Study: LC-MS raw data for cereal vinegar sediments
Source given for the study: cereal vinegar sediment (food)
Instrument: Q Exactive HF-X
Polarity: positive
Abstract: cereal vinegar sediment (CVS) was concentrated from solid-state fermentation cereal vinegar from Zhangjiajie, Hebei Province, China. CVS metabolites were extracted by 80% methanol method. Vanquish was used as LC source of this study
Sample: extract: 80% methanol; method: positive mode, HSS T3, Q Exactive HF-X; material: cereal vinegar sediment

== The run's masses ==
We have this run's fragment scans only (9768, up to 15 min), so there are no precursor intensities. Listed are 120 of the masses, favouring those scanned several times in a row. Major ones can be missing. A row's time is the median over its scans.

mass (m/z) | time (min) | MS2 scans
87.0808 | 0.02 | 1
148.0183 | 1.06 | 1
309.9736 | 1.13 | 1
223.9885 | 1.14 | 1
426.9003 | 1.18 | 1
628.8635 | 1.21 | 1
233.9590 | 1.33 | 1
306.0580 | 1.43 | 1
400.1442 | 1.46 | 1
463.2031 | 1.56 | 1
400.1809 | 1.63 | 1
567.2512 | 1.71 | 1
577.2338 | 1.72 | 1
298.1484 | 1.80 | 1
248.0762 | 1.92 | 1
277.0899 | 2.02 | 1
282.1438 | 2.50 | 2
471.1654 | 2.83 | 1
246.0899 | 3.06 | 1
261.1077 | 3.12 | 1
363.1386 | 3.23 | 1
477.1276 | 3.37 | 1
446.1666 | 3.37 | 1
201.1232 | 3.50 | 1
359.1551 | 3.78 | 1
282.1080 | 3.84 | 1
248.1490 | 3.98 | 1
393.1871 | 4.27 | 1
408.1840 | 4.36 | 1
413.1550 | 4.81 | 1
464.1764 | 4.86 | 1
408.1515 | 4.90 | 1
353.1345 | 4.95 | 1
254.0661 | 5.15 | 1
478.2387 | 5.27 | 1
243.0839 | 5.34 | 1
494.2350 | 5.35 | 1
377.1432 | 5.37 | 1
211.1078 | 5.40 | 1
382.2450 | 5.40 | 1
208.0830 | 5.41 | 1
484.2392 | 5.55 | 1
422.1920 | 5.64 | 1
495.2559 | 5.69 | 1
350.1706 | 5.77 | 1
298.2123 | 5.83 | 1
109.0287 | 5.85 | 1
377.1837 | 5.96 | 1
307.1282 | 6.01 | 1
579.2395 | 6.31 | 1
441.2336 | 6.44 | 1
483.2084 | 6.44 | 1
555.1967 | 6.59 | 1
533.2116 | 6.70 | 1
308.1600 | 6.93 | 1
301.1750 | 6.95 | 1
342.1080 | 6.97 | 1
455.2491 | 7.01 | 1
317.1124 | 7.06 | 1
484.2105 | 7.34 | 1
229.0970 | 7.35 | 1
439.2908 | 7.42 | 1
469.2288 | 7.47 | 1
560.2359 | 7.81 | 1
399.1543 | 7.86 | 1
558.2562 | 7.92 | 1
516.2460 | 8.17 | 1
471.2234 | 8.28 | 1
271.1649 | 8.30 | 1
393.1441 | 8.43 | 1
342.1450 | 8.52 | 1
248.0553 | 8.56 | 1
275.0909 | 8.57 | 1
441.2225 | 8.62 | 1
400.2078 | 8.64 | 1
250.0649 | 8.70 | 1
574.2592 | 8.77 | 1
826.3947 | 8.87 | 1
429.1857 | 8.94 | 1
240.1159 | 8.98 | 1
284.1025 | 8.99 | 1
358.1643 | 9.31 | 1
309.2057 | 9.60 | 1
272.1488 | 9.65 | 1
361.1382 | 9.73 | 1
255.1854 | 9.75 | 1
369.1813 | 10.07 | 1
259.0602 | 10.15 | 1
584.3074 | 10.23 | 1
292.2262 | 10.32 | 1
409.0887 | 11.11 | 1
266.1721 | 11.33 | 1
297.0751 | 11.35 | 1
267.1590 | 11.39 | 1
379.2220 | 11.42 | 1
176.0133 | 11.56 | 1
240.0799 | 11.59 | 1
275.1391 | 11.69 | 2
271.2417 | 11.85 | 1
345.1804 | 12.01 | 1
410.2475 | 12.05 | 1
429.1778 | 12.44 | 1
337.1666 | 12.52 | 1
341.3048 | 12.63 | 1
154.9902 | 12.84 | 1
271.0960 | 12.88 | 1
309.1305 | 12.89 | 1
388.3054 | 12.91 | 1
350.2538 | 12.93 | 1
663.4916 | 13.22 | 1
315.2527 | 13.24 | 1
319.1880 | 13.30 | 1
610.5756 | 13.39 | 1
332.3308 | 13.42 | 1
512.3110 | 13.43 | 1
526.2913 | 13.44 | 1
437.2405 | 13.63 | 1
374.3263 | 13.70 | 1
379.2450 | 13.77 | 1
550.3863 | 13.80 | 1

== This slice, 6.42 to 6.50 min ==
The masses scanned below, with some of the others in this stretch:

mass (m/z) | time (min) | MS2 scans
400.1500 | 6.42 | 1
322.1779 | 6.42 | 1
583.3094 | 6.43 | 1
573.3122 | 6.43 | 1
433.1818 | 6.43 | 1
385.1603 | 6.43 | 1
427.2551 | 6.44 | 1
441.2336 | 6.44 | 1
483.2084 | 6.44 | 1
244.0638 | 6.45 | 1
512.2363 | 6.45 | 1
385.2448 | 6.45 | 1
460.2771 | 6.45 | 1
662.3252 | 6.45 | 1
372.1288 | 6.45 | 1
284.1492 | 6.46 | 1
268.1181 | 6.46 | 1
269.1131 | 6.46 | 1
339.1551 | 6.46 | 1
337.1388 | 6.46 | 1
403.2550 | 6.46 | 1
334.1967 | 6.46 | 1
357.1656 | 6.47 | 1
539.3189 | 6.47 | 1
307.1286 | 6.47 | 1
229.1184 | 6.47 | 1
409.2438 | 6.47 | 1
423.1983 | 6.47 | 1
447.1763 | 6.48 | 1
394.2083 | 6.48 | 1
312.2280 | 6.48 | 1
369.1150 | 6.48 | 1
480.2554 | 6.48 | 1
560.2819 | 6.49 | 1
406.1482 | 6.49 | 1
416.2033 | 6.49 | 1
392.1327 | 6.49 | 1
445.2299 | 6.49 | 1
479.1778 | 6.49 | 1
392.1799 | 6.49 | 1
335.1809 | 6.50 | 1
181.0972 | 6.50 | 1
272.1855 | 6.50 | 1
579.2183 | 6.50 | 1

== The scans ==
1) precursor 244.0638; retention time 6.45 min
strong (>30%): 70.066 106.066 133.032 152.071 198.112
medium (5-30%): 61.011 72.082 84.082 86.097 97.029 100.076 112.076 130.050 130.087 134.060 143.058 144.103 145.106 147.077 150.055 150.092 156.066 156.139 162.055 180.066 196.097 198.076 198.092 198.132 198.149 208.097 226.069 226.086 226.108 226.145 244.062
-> Small ions: 156.066 C7H10NO3+, 152.071 C8H10NO2+, 150.092 C9H12NO+, 150.055 C8H8NO2+, 130.087 C6H12NO2+, 130.050 C5H8NO3+, 112.076 C6H10NO+, 106.066 C7H8N+, 100.076 C5H10NO+, 97.029 C5H5O2+, 86.097 C5H12N+, 72.082 C4H10N+, 70.066 C4H8N+. Possible markers: 86.097 (leucine or isoleucine immonium), 70.066 (proline immonium). No formula scored well. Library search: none.

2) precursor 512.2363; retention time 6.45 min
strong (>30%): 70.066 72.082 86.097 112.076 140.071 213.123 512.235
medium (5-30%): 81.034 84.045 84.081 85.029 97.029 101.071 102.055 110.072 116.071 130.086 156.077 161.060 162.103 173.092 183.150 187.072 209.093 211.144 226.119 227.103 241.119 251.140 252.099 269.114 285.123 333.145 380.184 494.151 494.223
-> Small ions: 173.092 C7H13N2O3+, 162.103 C9H12N3+, 140.071 C7H10NO2+, 116.071 C5H10NO2+, 112.076 C6H10NO+, 110.072 C5H8N3+, 102.055 C4H8NO2+, 101.071 C4H9N2O+, 97.029 C5H5O2+, 86.097 C5H12N+, 85.029 C4H5O2+, 84.081 C5H10N+, 84.045 C4H6NO+, 81.034 C5H5O+, 72.082 C4H10N+, 70.066 C4H8N+. Possible markers: 110.072 (histidine immonium), 86.097 (leucine or isoleucine immonium), 70.066 (proline immonium). No formula scored well. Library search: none.

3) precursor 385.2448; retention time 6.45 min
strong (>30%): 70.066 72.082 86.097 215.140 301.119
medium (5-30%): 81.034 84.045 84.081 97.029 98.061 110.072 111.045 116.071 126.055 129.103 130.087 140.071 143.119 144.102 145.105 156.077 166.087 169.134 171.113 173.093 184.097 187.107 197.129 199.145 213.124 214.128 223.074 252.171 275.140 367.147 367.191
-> Ion formula probably C18H33N4O5+. This ion alone may not settle the call.
Peak formulas, by exact mass:
m/z 275.140 C15H19N2O3+
m/z 252.171 C13H22N3O2+ loss of C5H11NO3
m/z 215.140 C10H19N2O3+ loss of C8H14N2O2
m/z 213.124 C10H17N2O3+ loss of C8H16N2O2
m/z 199.145 C10H19N2O2+ loss of C8H14N2O3
m/z 197.129 C10H17N2O2+ loss of C8H16N2O3
m/z 184.097 C9H14NO3+
m/z 173.093 C7H13N2O3+
m/z 171.113 C8H15N2O2+
m/z 169.134 C9H17N2O+
m/z 166.087 C9H12NO2+
m/z 156.077 C6H10N3O2+
m/z 144.102 C7H14NO2+
m/z 143.119 C7H15N2O+
m/z 140.071 C7H10NO2+
m/z 130.087 C6H12NO2+
m/z 129.103 C6H13N2O+
m/z 126.055 C6H8NO2+
m/z 116.071 C5H10NO2+
m/z 111.045 C6H7O2+
m/z 110.072 C5H8N3+
m/z 98.061 C5H8NO+
m/z 97.029 C5H5O2+
m/z 86.097 C5H12N+
m/z 84.081 C5H10N+
m/z 84.045 C4H6NO+
m/z 81.034 C5H5O+
m/z 72.082 C4H10N+
m/z 70.066 C4H8N+

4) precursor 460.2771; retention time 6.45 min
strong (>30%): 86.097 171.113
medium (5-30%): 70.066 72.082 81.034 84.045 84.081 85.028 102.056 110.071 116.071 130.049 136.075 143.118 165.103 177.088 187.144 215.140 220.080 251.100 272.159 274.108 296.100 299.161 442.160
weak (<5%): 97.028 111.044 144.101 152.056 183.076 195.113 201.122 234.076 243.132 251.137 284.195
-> Ion formula probably C20H38N5O7+. This ion alone may not settle the call.
Peak formulas, by exact mass:
m/z 299.161 C14H23N2O5+ loss of C6H15N3O2
m/z 251.137 C8H19N4O5+
m/z 251.100 C7H15N4O6+
m/z 243.132 C6H19N4O6+
m/z 215.140 C10H19N2O3+
m/z 187.144 C9H19N2O2+
m/z 177.088 C6H13N2O4+
m/z 171.113 C8H15N2O2+
m/z 165.103 C9H13N2O+
m/z 152.056 C4H10NO5+
m/z 143.118 C7H15N2O+
m/z 116.071 C5H10NO2+
m/z 111.044 C6H7O2+
m/z 110.071 C5H8N3+
m/z 102.056 C4H8NO2+
m/z 97.028 C5H5O2+
m/z 86.097 C5H12N+
m/z 85.028 C4H5O2+
m/z 84.081 C5H10N+
m/z 84.045 C4H6NO+
m/z 81.034 C5H5O+
m/z 72.082 C4H10N+
m/z 70.066 C4H8N+

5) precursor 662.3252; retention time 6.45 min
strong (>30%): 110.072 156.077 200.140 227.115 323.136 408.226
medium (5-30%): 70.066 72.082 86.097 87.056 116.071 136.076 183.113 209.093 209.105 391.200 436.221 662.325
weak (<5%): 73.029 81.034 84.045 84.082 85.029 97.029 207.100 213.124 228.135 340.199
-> Small ions: 156.077 C6H10N3O2+, 136.076 C8H10NO+, 116.071 C5H10NO2+, 110.072 C5H8N3+, 87.056 C3H7N2O+, 86.097 C5H12N+, 72.082 C4H10N+, 70.066 C4H8N+. Possible markers: 110.072 (histidine immonium), 70.066 (proline immonium). No formula scored well. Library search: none.

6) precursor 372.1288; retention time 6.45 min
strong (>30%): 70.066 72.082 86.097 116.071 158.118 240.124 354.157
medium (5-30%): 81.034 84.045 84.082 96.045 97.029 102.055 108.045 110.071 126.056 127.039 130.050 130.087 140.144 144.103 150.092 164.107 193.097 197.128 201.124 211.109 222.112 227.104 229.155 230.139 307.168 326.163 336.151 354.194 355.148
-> Composition C16H22NO9+; not identified further. This ion alone may not settle the call.
Peak formulas, by exact mass:
m/z 240.124 C12H18NO4+ loss of C4H4O5
m/z 222.112 C12H16NO3+ loss of C4H6O6
m/z 158.118 C8H16NO2+
m/z 150.092 C9H12NO+
m/z 144.103 C7H14NO2+
m/z 140.144 C9H18N+
m/z 130.087 C6H12NO2+
m/z 130.050 C5H8NO3+
m/z 127.039 C6H7O3+
m/z 126.056 C6H8NO2+
m/z 116.071 C5H10NO2+
m/z 108.045 C6H6NO+
m/z 102.055 C4H8NO2+
m/z 97.029 C5H5O2+
m/z 96.045 C5H6NO+
m/z 86.097 C5H12N+
m/z 84.082 C5H10N+
m/z 84.045 C4H6NO+
m/z 81.034 C5H5O+
m/z 72.082 C4H10N+
m/z 70.066 C4H8N+

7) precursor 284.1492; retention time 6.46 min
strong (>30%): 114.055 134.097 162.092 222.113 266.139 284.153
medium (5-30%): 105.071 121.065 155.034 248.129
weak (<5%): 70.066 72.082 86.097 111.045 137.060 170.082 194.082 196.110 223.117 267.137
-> Composition C14H22NO5+; not identified further.
Peak formulas, by exact mass:
m/z 284.153 precursor
m/z 266.139 C14H20NO4+ loss of H2O
m/z 248.129 C14H18NO3+ loss of 2 H2O
m/z 222.113 C12H16NO3+ loss of C2H6O2
m/z 162.092 C10H12NO+ loss of C4H10O4
m/z 155.034 C7H7O4+ loss of C7H15NO
m/z 137.060 C8H9O2+ loss of C6H13NO3
m/z 134.097 C9H12N+ loss of C5H10O5
m/z 121.065 C8H9O+ loss of C6H13NO4
m/z 114.055 C5H8NO2+ loss of C9H14O3
m/z 111.045 C6H7O2+ loss of C8H15NO3
m/z 105.071 C8H9+ loss of C6H13NO5
m/z 86.097 C5H12N+ loss of C9H10O5
m/z 70.066 C4H8N+

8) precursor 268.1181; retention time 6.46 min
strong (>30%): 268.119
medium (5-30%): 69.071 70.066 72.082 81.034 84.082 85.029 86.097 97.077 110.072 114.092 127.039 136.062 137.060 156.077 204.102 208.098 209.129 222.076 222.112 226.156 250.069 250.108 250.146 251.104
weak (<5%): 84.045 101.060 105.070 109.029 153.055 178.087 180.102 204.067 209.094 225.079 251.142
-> Ion formula probably C13H18NO5+.
Peak formulas, by exact mass:
m/z 268.119 precursor
m/z 250.108 C13H16NO4+ loss of H2O
m/z 222.076 C11H12NO4+ loss of C2H6O
m/z 208.098 C11H14NO3+ loss of C2H4O2
m/z 204.102 C12H14NO2+ loss of CH2O2 + H2O
m/z 204.067 C11H10NO3+
m/z 180.102 C10H14NO2+ loss of C3H4O3
m/z 178.087 C10H12NO2+ loss of C3H6O3
m/z 153.055 C8H9O3+ loss of C5H9NO2
m/z 137.060 C8H9O2+ loss of C5H9NO3
m/z 127.039 C6H7O3+ loss of C7H11NO2
m/z 114.092 C6H12NO+ loss of C7H6O4
m/z 109.029 C6H5O2+ loss of C7H13NO3
m/z 105.070 C8H9+ loss of C5H9NO5
m/z 101.060 C5H9O2+ loss of C8H9NO3
m/z 86.097 C5H12N+ loss of C8H6O5
m/z 85.029 C4H5O2+ loss of C9H13NO3
m/z 84.082 C5H10N+ loss of C8H8O5
m/z 84.045 C4H6NO+ loss of C9H12O4
m/z 81.034 C5H5O+ loss of C8H13NO4
m/z 72.082 C4H10N+ loss of C9H8O5
m/z 70.066 C4H8N+ loss of C9H10O5
m/z 69.071 C5H9+ loss of C8H9NO5

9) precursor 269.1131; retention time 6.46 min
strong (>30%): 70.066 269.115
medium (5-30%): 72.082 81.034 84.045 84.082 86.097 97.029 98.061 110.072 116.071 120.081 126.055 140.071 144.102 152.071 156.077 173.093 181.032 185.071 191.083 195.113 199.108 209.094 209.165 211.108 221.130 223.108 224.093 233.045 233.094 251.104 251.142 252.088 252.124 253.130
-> Composition C12H17N2O5+; not identified further. Class: Carboxylic acids and derivatives.
Peak formulas, by exact mass:
m/z 269.115 precursor
m/z 252.088 C12H14NO5+ loss of NH3
m/z 251.104 C12H15N2O4+ loss of H2O
m/z 224.093 C11H14NO4+ loss of CH3NO
m/z 223.108 C11H15N2O3+ loss of CH2O2
m/z 211.108 C10H15N2O3+ loss of C2H2O2
m/z 199.108 C9H15N2O3+ loss of C3H2O2
m/z 195.113 C10H15N2O2+ loss of C2H2O3
m/z 191.083 C10H11N2O2+ loss of C2H6O3
m/z 185.071 C11H9N2O+
m/z 173.093 C7H13N2O3+ loss of C5H4O2
m/z 152.071 C8H10NO2+ loss of C4H7NO3
m/z 144.102 C7H14NO2+ loss of C5H3NO3
m/z 140.071 C7H10NO2+ loss of C5H7NO3
m/z 126.055 C6H8NO2+ loss of C6H9NO3
m/z 120.081 C8H10N+ loss of C4H7NO5
m/z 116.071 C5H10NO2+ loss of C7H7NO3
m/z 98.061 C5H8NO+ loss of C7H9NO4
m/z 97.029 C5H5O2+ loss of C7H12N2O3
m/z 86.097 C5H12N+ loss of C7H5NO5
m/z 84.082 C5H10N+ loss of C7H7NO5
m/z 84.045 C4H6NO+ loss of C8H11NO4
m/z 81.034 C5H5O+ loss of C7H12N2O4
m/z 72.082 C4H10N+ loss of C8H7NO5
m/z 70.066 C4H8N+ loss of C8H9NO5

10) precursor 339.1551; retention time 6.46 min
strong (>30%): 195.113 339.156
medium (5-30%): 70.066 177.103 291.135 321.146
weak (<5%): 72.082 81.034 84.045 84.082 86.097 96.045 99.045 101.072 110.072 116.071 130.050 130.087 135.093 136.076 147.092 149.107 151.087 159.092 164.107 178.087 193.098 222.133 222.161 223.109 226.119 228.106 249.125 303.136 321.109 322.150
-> Composition C16H23N2O6+; not identified further.
Peak formulas, by exact mass:
m/z 339.156 precursor
m/z 321.146 C16H21N2O5+ loss of H2O
m/z 303.136 C16H19N2O4+ loss of 2 H2O
m/z 291.135 C15H19N2O4+ loss of CH4O2
m/z 249.125 C13H17N2O3+ loss of C3H6O3
m/z 195.113 C10H15N2O2+ loss of C6H8O4
m/z 177.103 C10H13N2O+ loss of C6H10O5
m/z 159.092 C10H11N2+ loss of C6H12O6
m/z 151.087 C8H11N2O+ loss of C8H12O5
m/z 149.107 C9H13N2+ loss of C7H10O6
m/z 147.092 C9H11N2+ loss of C7H12O6
m/z 130.087 C6H12NO2+
m/z 130.050 C5H8NO3+
m/z 116.071 C5H10NO2+
m/z 99.045 C5H7O2+
m/z 96.045 C5H6NO+
m/z 86.097 C5H12N+
m/z 84.045 C4H6NO+
m/z 81.034 C5H5O+
m/z 72.082 C4H10N+
m/z 70.066 C4H8N+

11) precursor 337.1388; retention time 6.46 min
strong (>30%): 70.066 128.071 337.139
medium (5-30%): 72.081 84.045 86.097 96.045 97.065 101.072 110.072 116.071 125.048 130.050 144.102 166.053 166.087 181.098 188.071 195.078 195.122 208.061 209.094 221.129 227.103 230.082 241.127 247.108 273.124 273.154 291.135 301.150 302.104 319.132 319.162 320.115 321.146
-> Composition C16H21N2O6+; not identified further. This scan alone may not settle the call.
Peak formulas, by exact mass:
m/z 337.139 precursor
m/z 320.115 C16H18NO6+ loss of NH3
m/z 302.104 C16H16NO5+ loss of H2O + NH3
m/z 291.135 C15H19N2O4+ loss of CH2O2
m/z 273.124 C15H17N2O3+ loss of CH2O2 + H2O
m/z 247.108 C13H15N2O3+ loss of C3H6O3
m/z 230.082 C13H12NO3+ loss of C3H9NO3
m/z 227.103 C10H15N2O4+ loss of C6H6O2
m/z 221.129 C12H17N2O2+ loss of C4H4O4
m/z 209.094 C10H13N2O3+ loss of C6H8O3
m/z 208.061 C10H10NO4+ loss of C6H11NO2
m/z 195.078 C9H11N2O3+ loss of C7H10O3
m/z 188.071 C11H10NO2+ loss of C5H11NO4
m/z 181.098 C9H13N2O2+ loss of C7H8O4
m/z 166.087 C9H12NO2+ loss of C7H9NO4
m/z 166.053 C11H6N2+•
m/z 144.102 C7H14NO2+ loss of C9H7NO4
m/z 130.050 C5H8NO3+
m/z 128.071 C6H10NO2+
m/z 125.048 C6H7NO2+•
m/z 116.071 C5H10NO2+
m/z 101.072 C4H9N2O+
m/z 97.065 C6H9O+
m/z 96.045 C5H6NO+
m/z 86.097 C5H12N+
m/z 84.045 C4H6NO+
m/z 72.081 C4H10N+
m/z 70.066 C4H8N+

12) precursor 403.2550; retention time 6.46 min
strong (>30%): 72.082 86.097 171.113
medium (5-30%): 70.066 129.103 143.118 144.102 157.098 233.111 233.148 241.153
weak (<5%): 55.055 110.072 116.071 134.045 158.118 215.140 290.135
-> C18H35N4O6+; most likely C18H34N4O6 as [M+H]+. No structure assigned.
Peak formulas, by exact mass:
m/z 171.113 C8H15N2O2+
m/z 157.098 C7H13N2O2+
m/z 144.102 C7H14NO2+
m/z 143.118 C7H15N2O+
m/z 129.103 C6H13N2O+
m/z 86.097 C5H12N+
m/z 72.082 C4H10N+
m/z 70.066 C4H8N+

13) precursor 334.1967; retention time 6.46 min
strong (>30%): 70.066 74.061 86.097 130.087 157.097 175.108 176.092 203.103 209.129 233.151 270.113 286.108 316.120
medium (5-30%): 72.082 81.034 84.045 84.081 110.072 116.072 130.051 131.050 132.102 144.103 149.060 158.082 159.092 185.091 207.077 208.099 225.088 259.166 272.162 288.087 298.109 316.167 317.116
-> C14H28N3O6+; most likely C14H27N3O6 as [M+H]+. No structure assigned.
Peak formulas, by exact mass:
m/z 272.162 C12H22N3O4+ loss of C2H6O2
m/z 259.166 C12H23N2O4+ loss of C2H5NO2
m/z 233.151 C10H21N2O4+ loss of C4H7NO2
m/z 209.129 C11H17N2O2+
m/z 203.103 C8H15N2O4+ loss of C6H13NO2
m/z 176.092 C7H14NO4+ loss of C7H14N2O2
m/z 175.108 C7H15N2O3+ loss of C7H13NO3
m/z 159.092 C10H11N2+
m/z 158.082 C7H12NO3+ loss of C7H16N2O3
m/z 157.097 C7H13N2O2+ loss of C7H15NO4
m/z 149.060 C9H9O2+
m/z 144.103 C7H14NO2+ loss of C7H14N2O4
m/z 132.102 C6H14NO2+
m/z 131.050 C9H7O+
m/z 130.087 C6H12NO2+
m/z 130.051 C5H8NO3+
m/z 116.072 C5H10NO2+
m/z 110.072 C5H8N3+
m/z 86.097 C5H12N+
m/z 84.081 C5H10N+
m/z 84.045 C4H6NO+
m/z 81.034 C5H5O+
m/z 74.061 C3H8NO+
m/z 72.082 C4H10N+
m/z 70.066 C4H8N+

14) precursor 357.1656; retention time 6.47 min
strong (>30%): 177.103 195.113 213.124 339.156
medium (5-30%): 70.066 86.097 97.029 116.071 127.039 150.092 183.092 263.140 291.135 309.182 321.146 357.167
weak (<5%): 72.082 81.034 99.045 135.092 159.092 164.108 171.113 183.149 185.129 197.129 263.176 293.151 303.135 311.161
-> Composition C16H25N2O7+; not identified further.
Peak formulas, by exact mass:
m/z 357.167 precursor
m/z 339.156 C16H23N2O6+ loss of H2O
m/z 321.146 C16H21N2O5+ loss of 2 H2O
m/z 303.135 C16H19N2O4+ loss of 3 H2O
m/z 293.151 C15H21N2O4+ loss of CH2O2 + H2O
m/z 291.135 C15H19N2O4+
m/z 263.140 C14H19N2O3+ loss of C2H6O4
m/z 213.124 C10H17N2O3+ loss of C6H8O4
m/z 195.113 C10H15N2O2+ loss of C6H10O5
m/z 183.149 C10H19N2O+ loss of C6H6O6
m/z 183.092 C12H11N2+
m/z 177.103 C10H13N2O+ loss of C6H12O6
m/z 171.113 C8H15N2O2+ loss of C8H10O5
m/z 164.108 C10H14NO+ loss of C6H11NO6
m/z 150.092 C9H12NO+
m/z 127.039 C6H7O3+
m/z 116.071 C5H10NO2+
m/z 97.029 C5H5O2+
m/z 86.097 C5H12N+
m/z 72.082 C4H10N+
m/z 70.066 C4H8N+

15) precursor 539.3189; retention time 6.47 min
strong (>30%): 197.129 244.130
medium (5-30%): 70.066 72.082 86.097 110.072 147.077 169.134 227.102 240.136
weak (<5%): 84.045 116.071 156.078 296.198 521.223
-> Tentatively CC(C)C(N)C(=O)N1CCCC1C(=O)NC(C(=O)N1CCCC1C(=O)NC(CCC(N)=O)C(=O)O)C(C)C or a related isomer (C25H42N6O7, [M+H]+).
Peak formulas, by exact mass:
m/z 244.130 C10H18N3O4+
m/z 240.136 C11H18N3O3+
m/z 197.129 C10H17N2O2+
m/z 169.134 C9H17N2O+
m/z 156.078 C6H10N3O2+
m/z 147.077 C5H11N2O3+
m/z 110.072 C5H8N3+
m/z 86.097 C5H12N+
m/z 72.082 C4H10N+
m/z 70.066 C4H8N+

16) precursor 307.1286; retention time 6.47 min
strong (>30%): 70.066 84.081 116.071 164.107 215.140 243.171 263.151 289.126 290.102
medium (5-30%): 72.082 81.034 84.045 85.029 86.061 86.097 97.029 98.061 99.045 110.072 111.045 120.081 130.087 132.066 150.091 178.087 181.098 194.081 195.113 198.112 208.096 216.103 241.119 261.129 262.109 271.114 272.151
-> Losses from the precursor: CH3NO to 262.109, C5H7NO3 to 178.087. Small ions: 132.066 C5H10NO3+, 130.087 C6H12NO2+, 120.081 C8H10N+, 116.071 C5H10NO2+, 111.045 C6H7O2+, 110.072 C5H8N3+, 99.045 C5H7O2+, 98.061 C5H8NO+, 97.029 C5H5O2+, 86.097 C5H12N+, 86.061 C4H8NO+, 85.029 C4H5O2+, 84.081 C5H10N+, 81.034 C5H5O+, 72.082 C4H10N+, 70.066 C4H8N+. Possible markers: 110.072 (histidine immonium), 86.097 (leucine or isoleucine immonium), 84.081 (lysine or pipecolate immonium). No formula scored well. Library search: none.

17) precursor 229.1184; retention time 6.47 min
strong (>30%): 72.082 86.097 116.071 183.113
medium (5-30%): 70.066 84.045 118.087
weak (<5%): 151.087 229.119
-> Composition C10H17N2O4+; not identified further. Class: Carboxylic acids and derivatives.
Peak formulas, by exact mass:
m/z 229.119 precursor
m/z 183.113 C9H15N2O2+ loss of CH2O2
m/z 118.087 C5H12NO2+ loss of C5H5NO2
m/z 116.071 C5H10NO2+ loss of C5H7NO2
m/z 86.097 C5H12N+ loss of C5H5NO4
m/z 84.045 C4H6NO+ loss of C6H11NO3
m/z 72.082 C4H10N+ loss of C6H7NO4
m/z 70.066 C4H8N+ loss of C6H9NO4

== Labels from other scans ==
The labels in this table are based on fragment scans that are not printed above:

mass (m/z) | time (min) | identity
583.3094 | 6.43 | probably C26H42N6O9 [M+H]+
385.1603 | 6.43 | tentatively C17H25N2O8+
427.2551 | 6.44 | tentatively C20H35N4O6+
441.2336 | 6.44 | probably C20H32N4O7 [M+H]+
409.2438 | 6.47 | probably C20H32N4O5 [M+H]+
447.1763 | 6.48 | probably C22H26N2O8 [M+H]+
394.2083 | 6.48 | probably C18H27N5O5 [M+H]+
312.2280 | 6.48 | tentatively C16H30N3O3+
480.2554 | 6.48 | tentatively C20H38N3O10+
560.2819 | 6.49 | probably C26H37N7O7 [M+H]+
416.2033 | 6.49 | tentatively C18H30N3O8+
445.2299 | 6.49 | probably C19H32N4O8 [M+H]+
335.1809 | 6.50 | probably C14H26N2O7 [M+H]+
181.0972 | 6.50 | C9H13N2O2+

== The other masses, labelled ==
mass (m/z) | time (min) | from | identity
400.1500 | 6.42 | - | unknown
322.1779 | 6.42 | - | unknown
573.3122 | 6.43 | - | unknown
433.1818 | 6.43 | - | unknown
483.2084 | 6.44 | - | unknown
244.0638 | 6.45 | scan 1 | unknown
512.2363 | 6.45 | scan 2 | unknown
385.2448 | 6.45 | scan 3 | tentatively C18H33N4O5+
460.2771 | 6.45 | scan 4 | tentatively C20H38N5O7+
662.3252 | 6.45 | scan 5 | unknown
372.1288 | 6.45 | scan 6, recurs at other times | probably C16H22NO9+ (perhaps background, or a peak's tail)
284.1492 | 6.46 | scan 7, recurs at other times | C14H22NO5+ (perhaps background, or a peak's tail)
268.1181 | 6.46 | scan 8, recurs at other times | tentatively C13H18NO5+ (perhaps background, or a peak's tail)
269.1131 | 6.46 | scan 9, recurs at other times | C12H17N2O5+ (perhaps background, or a peak's tail)
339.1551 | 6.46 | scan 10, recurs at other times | C16H23N2O6+ (perhaps background, or a peak's tail)
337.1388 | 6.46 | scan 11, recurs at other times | probably C16H21N2O6+ (perhaps background, or a peak's tail)
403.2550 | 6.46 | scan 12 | probably C18H34N4O6 [M+H]+
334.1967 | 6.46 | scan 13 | probably C14H27N3O6 [M+H]+
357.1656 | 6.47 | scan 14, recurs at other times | C16H25N2O7+ (perhaps background, or a peak's tail)
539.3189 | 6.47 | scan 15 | tentatively CC(C)C(N)C(=O)N1CCCC1C(=O)NC(C(=O)N1CCCC1C(=O)NC(CCC(N)=O)C(=O)O)C(C)C or an isomer, C25H42N6O7 [M+H]+
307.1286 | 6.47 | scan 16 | unknown
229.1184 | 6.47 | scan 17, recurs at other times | C10H17N2O4+ (perhaps background, or a peak's tail)
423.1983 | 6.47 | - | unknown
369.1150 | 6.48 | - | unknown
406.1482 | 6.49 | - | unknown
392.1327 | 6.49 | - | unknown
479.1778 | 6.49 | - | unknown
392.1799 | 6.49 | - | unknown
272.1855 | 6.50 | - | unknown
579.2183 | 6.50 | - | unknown